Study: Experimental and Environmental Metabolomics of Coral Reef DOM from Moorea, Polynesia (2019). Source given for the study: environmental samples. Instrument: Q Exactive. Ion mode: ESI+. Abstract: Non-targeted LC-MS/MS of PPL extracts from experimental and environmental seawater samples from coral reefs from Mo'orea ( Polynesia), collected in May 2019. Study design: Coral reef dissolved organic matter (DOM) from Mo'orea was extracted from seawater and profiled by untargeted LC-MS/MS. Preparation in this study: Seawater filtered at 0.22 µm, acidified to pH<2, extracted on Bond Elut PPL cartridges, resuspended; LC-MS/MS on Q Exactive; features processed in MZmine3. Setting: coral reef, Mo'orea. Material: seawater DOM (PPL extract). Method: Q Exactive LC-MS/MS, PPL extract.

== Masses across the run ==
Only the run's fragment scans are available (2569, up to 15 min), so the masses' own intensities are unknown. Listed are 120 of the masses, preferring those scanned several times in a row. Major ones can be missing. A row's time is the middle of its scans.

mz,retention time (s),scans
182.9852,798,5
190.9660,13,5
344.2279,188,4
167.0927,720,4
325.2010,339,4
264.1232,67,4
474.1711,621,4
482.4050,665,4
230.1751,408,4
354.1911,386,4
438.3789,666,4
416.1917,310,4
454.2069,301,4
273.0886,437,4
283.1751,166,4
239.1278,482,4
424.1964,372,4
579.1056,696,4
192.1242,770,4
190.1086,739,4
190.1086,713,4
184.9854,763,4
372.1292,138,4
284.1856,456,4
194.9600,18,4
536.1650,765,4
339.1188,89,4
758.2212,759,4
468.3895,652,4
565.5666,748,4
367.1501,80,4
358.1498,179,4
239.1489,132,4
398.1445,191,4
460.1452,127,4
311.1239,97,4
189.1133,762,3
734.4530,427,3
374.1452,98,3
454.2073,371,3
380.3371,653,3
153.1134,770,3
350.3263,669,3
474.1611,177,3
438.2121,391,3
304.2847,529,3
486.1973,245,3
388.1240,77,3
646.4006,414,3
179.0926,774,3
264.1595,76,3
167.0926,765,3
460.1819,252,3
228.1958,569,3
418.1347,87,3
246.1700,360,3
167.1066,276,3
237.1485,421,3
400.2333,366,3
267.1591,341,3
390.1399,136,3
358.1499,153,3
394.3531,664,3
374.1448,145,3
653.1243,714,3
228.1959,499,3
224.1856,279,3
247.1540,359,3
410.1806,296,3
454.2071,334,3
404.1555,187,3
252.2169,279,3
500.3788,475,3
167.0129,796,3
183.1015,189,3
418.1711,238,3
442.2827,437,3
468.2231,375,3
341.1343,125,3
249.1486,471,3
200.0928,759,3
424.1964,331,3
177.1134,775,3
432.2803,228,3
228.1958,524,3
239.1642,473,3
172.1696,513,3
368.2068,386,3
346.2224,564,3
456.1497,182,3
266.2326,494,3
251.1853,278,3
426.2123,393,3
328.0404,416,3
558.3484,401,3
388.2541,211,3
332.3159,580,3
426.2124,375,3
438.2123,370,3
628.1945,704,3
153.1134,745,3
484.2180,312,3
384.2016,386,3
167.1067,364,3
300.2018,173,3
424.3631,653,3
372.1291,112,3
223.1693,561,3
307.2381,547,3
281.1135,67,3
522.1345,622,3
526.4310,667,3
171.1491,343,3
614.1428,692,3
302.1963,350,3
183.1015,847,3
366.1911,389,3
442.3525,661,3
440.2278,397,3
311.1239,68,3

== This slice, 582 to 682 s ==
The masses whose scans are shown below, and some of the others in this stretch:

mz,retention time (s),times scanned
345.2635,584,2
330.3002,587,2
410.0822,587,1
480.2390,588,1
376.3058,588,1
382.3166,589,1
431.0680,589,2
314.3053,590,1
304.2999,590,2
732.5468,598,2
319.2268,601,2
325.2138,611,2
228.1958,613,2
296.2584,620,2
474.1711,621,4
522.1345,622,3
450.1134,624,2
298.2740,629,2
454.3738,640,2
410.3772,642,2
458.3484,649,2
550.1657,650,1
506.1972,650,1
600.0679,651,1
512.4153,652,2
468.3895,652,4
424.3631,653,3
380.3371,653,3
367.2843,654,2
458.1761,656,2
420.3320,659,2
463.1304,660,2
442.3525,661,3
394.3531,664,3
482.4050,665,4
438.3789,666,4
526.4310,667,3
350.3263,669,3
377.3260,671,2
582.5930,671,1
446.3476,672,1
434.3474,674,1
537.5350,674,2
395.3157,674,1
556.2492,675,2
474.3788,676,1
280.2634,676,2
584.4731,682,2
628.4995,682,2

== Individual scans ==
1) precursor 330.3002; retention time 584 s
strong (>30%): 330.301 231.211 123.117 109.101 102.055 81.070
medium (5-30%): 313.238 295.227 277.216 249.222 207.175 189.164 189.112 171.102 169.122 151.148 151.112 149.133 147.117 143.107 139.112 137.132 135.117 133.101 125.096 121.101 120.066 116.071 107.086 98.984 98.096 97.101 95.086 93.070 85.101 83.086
Tentatively CCCCCCCCCCCCCCCNC(C(=O)O)C(C)O or a related isomer (C19H39NO3, [M+H]+). Estimated probability 0.51.
Assigned peaks: 81.070 C6H9+; 83.086 C6H11+; 85.101 C6H13+; 93.070 C7H9+; 95.086 C7H11+; 97.101 C7H13+; 98.096 C6H12N+; 102.055 C4H8NO2+; 107.086 C8H11+; 109.101 C8H13+; 116.071 C5H10NO2+; 120.066 C4H10NO3+; 121.101 C9H13+; 123.117 C9H15+; 125.096 C8H13O+; 133.101 C10H13+; 135.117 C10H15+; 137.132 C10H17+; 139.112 C9H15O+; 143.107 C8H15O2+ (loss of C11H25NO); 147.117 C11H15+; 149.133 C11H17+; 151.112 C10H15O+; 151.148 C11H19+; 169.122 C10H17O2+; 171.102 C9H15O3+; 231.211 C17H27+; 249.222 C17H29O+; 330.301 C19H40NO3+ precursor

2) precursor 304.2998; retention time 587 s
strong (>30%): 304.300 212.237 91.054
[M]+ of C21H38N: Benzododecinium, CCCCCCCCCCCC[N+](C)(C)Cc1ccccc1, or an isomer much like it. Estimated probability 0.97. Class: Benzene and substituted derivatives.
Assigned peaks: 91.054 C7H7+; 212.237 C14H30N+ (loss of C7H8); 304.300 C21H38N+ precursor

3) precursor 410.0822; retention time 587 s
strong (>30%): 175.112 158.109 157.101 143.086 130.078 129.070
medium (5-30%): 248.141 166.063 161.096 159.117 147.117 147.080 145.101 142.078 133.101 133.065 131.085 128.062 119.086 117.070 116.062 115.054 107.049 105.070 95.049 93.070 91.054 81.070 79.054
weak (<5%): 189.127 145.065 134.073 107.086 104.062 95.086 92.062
Fragments with one fitting formula: 159.117 C12H15+, 157.101 C12H13+, 147.117 C11H15+, 145.101 C11H13+, 143.086 C11H11+, 133.101 C10H13+, 131.085 C10H11+, 129.070 C10H9+, 119.086 C9H11+, 117.070 C9H9+, 115.054 C9H7+, 107.049 C7H7O+, 105.070 C8H9+, 95.049 C6H7O+, 93.070 C7H9+, 91.054 C7H7+, 81.070 C6H9+, 79.054 C6H7+. Commonly read as 91.054 (benzyl or tropylium), though other structures fit. Tentative formulas, best first: C22H18Cl2N3O+, score 0.47; C19H21ClNO5S+, score 0.13; C12H22NNaO11P+, score 0.10.

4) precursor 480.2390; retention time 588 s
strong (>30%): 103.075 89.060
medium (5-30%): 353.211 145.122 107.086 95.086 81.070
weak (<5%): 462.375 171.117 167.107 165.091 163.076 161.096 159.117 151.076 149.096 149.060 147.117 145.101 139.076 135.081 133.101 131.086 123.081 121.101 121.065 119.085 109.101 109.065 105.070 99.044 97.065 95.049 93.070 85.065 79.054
Fragments with one fitting formula: 145.122 C8H17O2+, 107.086 C8H11+, 103.075 C5H11O2+, 95.086 C7H11+, 89.060 C4H9O2+, 81.070 C6H9+. Commonly read as 89.060 (polyethylene glycol unit), though other structures fit. Tentative formulas, best first: C28H34NO6+, score 0.26.

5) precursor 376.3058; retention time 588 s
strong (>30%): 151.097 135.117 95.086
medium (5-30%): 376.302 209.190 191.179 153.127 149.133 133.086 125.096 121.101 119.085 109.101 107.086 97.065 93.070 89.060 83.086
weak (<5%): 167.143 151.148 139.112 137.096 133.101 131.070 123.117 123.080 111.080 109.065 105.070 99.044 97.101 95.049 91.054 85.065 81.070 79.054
Likely formula C20H38O5 ([M+NH4]+, ion C20H42NO5+). Estimated probability 0.89.
Assigned peaks: 83.086 C6H11+; 91.054 C7H7+; 93.070 C7H9+; 95.086 C7H11+; 97.065 C6H9O+; 107.086 C8H11+; 109.101 C8H13+; 119.085 C9H11+; 121.101 C9H13+; 125.096 C8H13O+; 131.070 C6H11O3+; 135.117 C10H15+; 149.133 C11H17+; 151.097 C6H15O4+; 153.127 C10H17O+; 191.179 C14H23+; 376.302 C20H42NO5+ precursor

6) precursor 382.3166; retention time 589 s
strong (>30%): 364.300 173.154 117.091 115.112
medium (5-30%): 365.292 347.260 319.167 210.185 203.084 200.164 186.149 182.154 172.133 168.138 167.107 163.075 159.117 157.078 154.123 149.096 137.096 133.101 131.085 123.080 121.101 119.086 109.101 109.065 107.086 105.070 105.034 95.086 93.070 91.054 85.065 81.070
Fragments with one fitting formula: 173.154 C10H21O2+, 172.133 C9H18NO2+, 168.138 C10H18NO+, 167.107 C10H15O2+, 159.117 C12H15+, 154.123 C9H16NO+, 149.096 C10H13O+, 137.096 C9H13O+, 133.101 C10H13+, 131.085 C10H11+, 123.080 C8H11O+, 121.101 C9H13+, 119.086 C9H11+, 117.091 C6H13O2+, 115.112 C7H15O+, 109.101 C8H13+, 109.065 C7H9O+, 107.086 C8H11+, 105.070 C8H9+, 95.086 C7H11+, 93.070 C7H9+, 91.054 C7H7+, 85.065 C5H9O+, 81.070 C6H9+.

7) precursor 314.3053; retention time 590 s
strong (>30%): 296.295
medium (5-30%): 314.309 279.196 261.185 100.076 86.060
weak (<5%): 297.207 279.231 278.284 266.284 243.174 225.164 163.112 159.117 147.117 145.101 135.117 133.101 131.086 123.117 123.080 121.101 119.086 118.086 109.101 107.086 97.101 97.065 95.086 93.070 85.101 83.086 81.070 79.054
Tentatively the lipid SPB 19:1;O2 (C19H39NO2, [M+H]+). Estimated probability 0.57.
Assigned peaks: 86.060 C4H8NO+; 95.086 C7H11+; 100.076 C5H10NO+; 296.295 C19H38NO+ (loss of H2O); 314.309 C19H40NO2+ precursor

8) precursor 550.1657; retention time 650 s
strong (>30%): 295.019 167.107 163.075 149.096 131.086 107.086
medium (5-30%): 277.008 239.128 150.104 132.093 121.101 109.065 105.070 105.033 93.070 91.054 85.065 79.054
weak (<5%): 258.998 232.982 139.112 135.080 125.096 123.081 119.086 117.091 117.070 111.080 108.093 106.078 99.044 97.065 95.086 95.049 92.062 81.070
Fragments with one fitting formula: 167.107 C10H15O2+, 149.096 C10H13O+, 131.086 C10H11+, 121.101 C9H13+, 109.065 C7H9O+, 107.086 C8H11+, 105.070 C8H9+, 93.070 C7H9+, 91.054 C7H7+, 85.065 C5H9O+, 79.054 C6H7+. Tentative formulas, best first: C20H34NNaO13P+, score 0.23.

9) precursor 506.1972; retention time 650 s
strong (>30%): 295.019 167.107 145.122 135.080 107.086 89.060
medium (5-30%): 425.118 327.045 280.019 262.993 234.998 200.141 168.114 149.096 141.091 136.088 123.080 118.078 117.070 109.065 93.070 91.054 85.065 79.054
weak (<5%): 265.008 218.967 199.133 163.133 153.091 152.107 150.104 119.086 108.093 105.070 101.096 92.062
Fragments with one fitting formula: 149.096 C10H13O+, 145.122 C8H17O2+, 141.091 C8H13O2+, 135.080 C9H11O+, 123.080 C8H11O+, 117.070 C9H9+, 109.065 C7H9O+, 107.086 C8H11+, 93.070 C7H9+, 91.054 C7H7+, 89.060 C4H9O2+, 85.065 C5H9O+, 79.054 C6H7+. Commonly read as 89.060 (polyethylene glycol unit), though other structures fit.

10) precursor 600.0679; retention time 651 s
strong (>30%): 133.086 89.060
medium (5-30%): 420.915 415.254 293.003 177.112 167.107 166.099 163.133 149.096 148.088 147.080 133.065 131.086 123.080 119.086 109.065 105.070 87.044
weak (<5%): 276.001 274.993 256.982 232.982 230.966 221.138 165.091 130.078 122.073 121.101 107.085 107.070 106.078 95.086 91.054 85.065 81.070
Tentative formulas, best first: C19H22NO21+, score 0.74. Assuming C19H22NO21+: fragments: 167.107 C10H15O2+, 149.096 C10H13O+, 147.080 C10H11O+, 133.086 C6H13O3+, 133.065 C9H9O+, 131.086 C10H11+, 123.080 C8H11O+, 119.086 C9H11+, 109.065 C7H9O+, 107.085 C8H11+, 107.070 C4H11O3+, 105.070 C8H9+, 89.060 C4H9O2+, 87.044 C4H7O2+.

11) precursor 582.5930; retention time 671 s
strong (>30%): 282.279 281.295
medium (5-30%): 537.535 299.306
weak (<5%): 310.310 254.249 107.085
Likely formula C36H72N2O2 ([M+NH4]+, ion C36H76N3O2+). Estimated probability 0.76.
Candidates for C36H72N2O2 [M+NH4]+, with the chance of each: 0.62 N-[2-(hexadecanoylamino)ethyl]octadecanamide, CCCCCCCCCCCCCCCCCC(=O)NCCNC(=O)CCCCCCCCCCCCCCC; 0.38 other
Assigned peaks: 281.295 C18H37N2+; 282.279 C18H36NO+; 299.306 C18H39N2O+; 537.535 C34H69N2O2+ (loss of C2H7N)

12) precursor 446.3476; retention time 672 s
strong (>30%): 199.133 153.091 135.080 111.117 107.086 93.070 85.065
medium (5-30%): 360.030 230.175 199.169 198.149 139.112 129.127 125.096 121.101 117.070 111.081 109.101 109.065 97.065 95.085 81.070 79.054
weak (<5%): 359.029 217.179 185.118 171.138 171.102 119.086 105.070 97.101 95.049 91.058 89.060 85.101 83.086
Best ion formula, uncertain: C24H48NO6+. Estimated probability 0.75.
Assigned peaks: 79.054 C6H7+; 81.070 C6H9+; 85.065 C5H9O+; 93.070 C7H9+; 95.085 C7H11+; 97.065 C6H9O+; 105.070 C8H9+; 107.086 C8H11+; 109.065 C7H9O+; 109.101 C8H13+; 111.081 C7H11O+; 111.117 C8H15+; 117.070 C9H9+; 121.101 C9H13+; 125.096 C8H13O+; 129.127 C8H17O+; 135.080 C9H11O+; 139.112 C9H15O+; 153.091 C9H13O2+; 171.102 C9H15O3+; 198.149 C11H20NO2+; 199.133 C11H19O3+; 199.169 C12H23O2+; 230.175 C12H24NO3+

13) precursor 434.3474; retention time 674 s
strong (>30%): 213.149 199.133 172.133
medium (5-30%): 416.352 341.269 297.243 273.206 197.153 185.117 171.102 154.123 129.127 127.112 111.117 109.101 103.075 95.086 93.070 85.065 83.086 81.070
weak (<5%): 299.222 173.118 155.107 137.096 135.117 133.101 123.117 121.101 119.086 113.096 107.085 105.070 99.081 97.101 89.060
Best ion formula, uncertain: C23H48NO6+. This scan alone may not settle the call. Estimated probability 0.74.
Assigned peaks: 81.070 C6H9+; 83.086 C6H11+; 85.065 C5H9O+; 93.070 C7H9+; 95.086 C7H11+; 97.101 C7H13+; 103.075 C5H11O2+; 107.085 C8H11+; 109.101 C8H13+; 111.117 C8H15+; 119.086 C9H11+; 123.117 C9H15+; 127.112 C8H15O+; 129.127 C8H17O+; 133.101 C10H13+; 137.096 C9H13O+; 154.123 C9H16NO+; 171.102 C9H15O3+; 172.133 C9H18NO2+; 185.117 C10H17O3+; 197.153 C12H21O2+; 199.133 C11H19O3+; 213.149 C12H21O3+; 273.206 C15H29O4+ (loss of C8H19NO2); 341.269 C20H37O4+

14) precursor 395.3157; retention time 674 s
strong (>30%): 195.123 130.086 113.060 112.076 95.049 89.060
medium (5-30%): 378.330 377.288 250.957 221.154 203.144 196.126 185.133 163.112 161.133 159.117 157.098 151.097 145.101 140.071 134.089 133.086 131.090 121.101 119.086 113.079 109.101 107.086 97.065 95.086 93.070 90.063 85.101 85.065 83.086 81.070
Likely formula C24H42O4 ([M+H]+, ion C24H43O4+). Estimated probability 0.84.
Assigned peaks: 81.070 C6H9+; 83.086 C6H11+; 85.065 C5H9O+; 85.101 C6H13+; 93.070 C7H9+; 95.049 C6H7O+; 95.086 C7H11+; 97.065 C6H9O+; 107.086 C8H11+; 109.101 C8H13+; 113.060 C6H9O2+; 119.086 C9H11+; 121.101 C9H13+; 145.101 C11H13+; 151.097 C6H15O4+; 159.117 C12H15+; 161.133 C12H17+; 163.112 C11H15O+; 185.133 C14H17+; 203.144 C14H19O+; 221.154 C14H21O2+ (loss of C10H22O2)

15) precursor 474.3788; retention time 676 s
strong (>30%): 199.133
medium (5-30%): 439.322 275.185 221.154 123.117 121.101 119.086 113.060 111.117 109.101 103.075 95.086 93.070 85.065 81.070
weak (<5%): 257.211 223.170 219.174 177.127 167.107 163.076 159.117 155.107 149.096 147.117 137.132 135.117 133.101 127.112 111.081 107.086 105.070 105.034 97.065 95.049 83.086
Likely formula C26H48O6 ([M+NH4]+, ion C26H52NO6+). Estimated probability 0.84.
Assigned peaks: 81.070 C6H9+; 85.065 C5H9O+; 93.070 C7H9+; 95.049 C6H7O+; 95.086 C7H11+; 103.075 C5H11O2+; 107.086 C8H11+; 109.101 C8H13+; 111.117 C8H15+; 113.060 C6H9O2+; 119.086 C9H11+; 121.101 C9H13+; 123.117 C9H15+; 147.117 C11H15+; 149.096 C10H13O+; 155.107 C9H15O2+; 199.133 C11H19O3+; 219.174 C15H23O+; 221.154 C14H21O2+; 223.170 C14H23O2+; 257.211 C15H29O3+; 275.185 C14H27O5+ (loss of C12H25NO)

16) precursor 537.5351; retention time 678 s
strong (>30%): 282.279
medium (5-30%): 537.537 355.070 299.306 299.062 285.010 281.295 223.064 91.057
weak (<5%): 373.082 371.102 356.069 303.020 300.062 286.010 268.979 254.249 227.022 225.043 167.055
Tentatively N-[2-(hexadecanoylamino)ethyl]hexadecanamide, CCCCCCCCCCCCCCCC(=O)NCCNC(=O)CCCCCCCCCCCCCCC or a related isomer (C34H68N2O2, [M+H]+). Estimated probability 0.57.
Assigned peaks: 281.295 C18H37N2+; 282.279 C18H36NO+; 299.306 C18H39N2O+; 537.537 C34H69N2O2+ precursor

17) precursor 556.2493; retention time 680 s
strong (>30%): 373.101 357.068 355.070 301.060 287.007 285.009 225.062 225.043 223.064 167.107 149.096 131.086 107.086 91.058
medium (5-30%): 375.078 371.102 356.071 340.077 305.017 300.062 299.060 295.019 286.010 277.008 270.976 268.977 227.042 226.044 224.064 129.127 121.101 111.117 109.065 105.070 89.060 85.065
Best ion formula, uncertain: C23H43NO12P+. This spectrum alone may not be enough to confirm it.

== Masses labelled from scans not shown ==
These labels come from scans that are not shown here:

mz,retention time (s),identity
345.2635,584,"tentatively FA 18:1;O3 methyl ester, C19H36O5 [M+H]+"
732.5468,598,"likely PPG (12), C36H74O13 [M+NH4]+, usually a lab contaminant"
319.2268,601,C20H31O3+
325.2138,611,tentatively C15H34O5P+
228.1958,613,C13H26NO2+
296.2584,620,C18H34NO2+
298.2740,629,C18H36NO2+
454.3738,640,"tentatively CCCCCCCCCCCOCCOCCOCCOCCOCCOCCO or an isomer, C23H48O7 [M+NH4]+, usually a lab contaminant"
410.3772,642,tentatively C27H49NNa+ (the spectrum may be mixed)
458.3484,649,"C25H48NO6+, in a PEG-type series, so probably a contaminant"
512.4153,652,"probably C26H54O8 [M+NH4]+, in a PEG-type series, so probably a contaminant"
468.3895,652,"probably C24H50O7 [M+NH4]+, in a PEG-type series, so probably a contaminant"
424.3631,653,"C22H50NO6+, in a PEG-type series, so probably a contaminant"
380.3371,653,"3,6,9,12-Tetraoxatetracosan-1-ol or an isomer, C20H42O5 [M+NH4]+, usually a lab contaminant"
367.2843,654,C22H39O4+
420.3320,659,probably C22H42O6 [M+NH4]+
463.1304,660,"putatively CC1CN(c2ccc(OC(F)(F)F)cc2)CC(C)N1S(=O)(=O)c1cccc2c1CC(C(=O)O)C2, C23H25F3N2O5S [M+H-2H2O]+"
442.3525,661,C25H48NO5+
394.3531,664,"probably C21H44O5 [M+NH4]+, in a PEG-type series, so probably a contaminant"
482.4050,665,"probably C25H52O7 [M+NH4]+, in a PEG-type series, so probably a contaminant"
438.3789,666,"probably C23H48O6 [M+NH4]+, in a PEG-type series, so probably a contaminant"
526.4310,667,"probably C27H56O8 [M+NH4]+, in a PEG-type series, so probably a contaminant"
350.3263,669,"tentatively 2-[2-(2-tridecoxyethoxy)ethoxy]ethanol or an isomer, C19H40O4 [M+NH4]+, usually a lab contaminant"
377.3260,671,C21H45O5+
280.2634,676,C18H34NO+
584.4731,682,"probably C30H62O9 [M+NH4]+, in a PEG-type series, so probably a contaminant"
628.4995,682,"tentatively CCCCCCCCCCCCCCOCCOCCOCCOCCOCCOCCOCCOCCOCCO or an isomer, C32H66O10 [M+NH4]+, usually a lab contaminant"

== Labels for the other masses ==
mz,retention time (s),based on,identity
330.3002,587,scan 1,"tentatively CCCCCCCCCCCCCCCNC(C(=O)O)C(C)O or an isomer, C19H39NO3 [M+H]+"
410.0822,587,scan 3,no label
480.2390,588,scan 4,no label
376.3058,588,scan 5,probably C20H38O5 [M+NH4]+
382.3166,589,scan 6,no label
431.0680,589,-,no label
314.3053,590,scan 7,"tentatively SPB 19:1;O2, C19H39NO2 [M+H]+"
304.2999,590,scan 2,"Benzododecinium or an isomer, C21H38N [M]+, usually a lab contaminant"
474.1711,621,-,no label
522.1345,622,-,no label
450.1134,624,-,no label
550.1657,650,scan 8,no label
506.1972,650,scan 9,no label
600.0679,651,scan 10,no label
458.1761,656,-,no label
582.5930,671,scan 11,probably C36H72N2O2 [M+NH4]+
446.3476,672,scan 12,tentatively C24H48NO6+
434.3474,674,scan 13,tentatively C23H48NO6+
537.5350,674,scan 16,"tentatively N-[2-(hexadecanoylamino)ethyl]hexadecanamide or an isomer, C34H68N2O2 [M+H]+, usually a lab contaminant"
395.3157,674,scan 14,probably C24H42O4 [M+H]+
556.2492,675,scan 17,tentatively C23H43NO12P+
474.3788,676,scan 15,probably C26H48O6 [M+NH4]+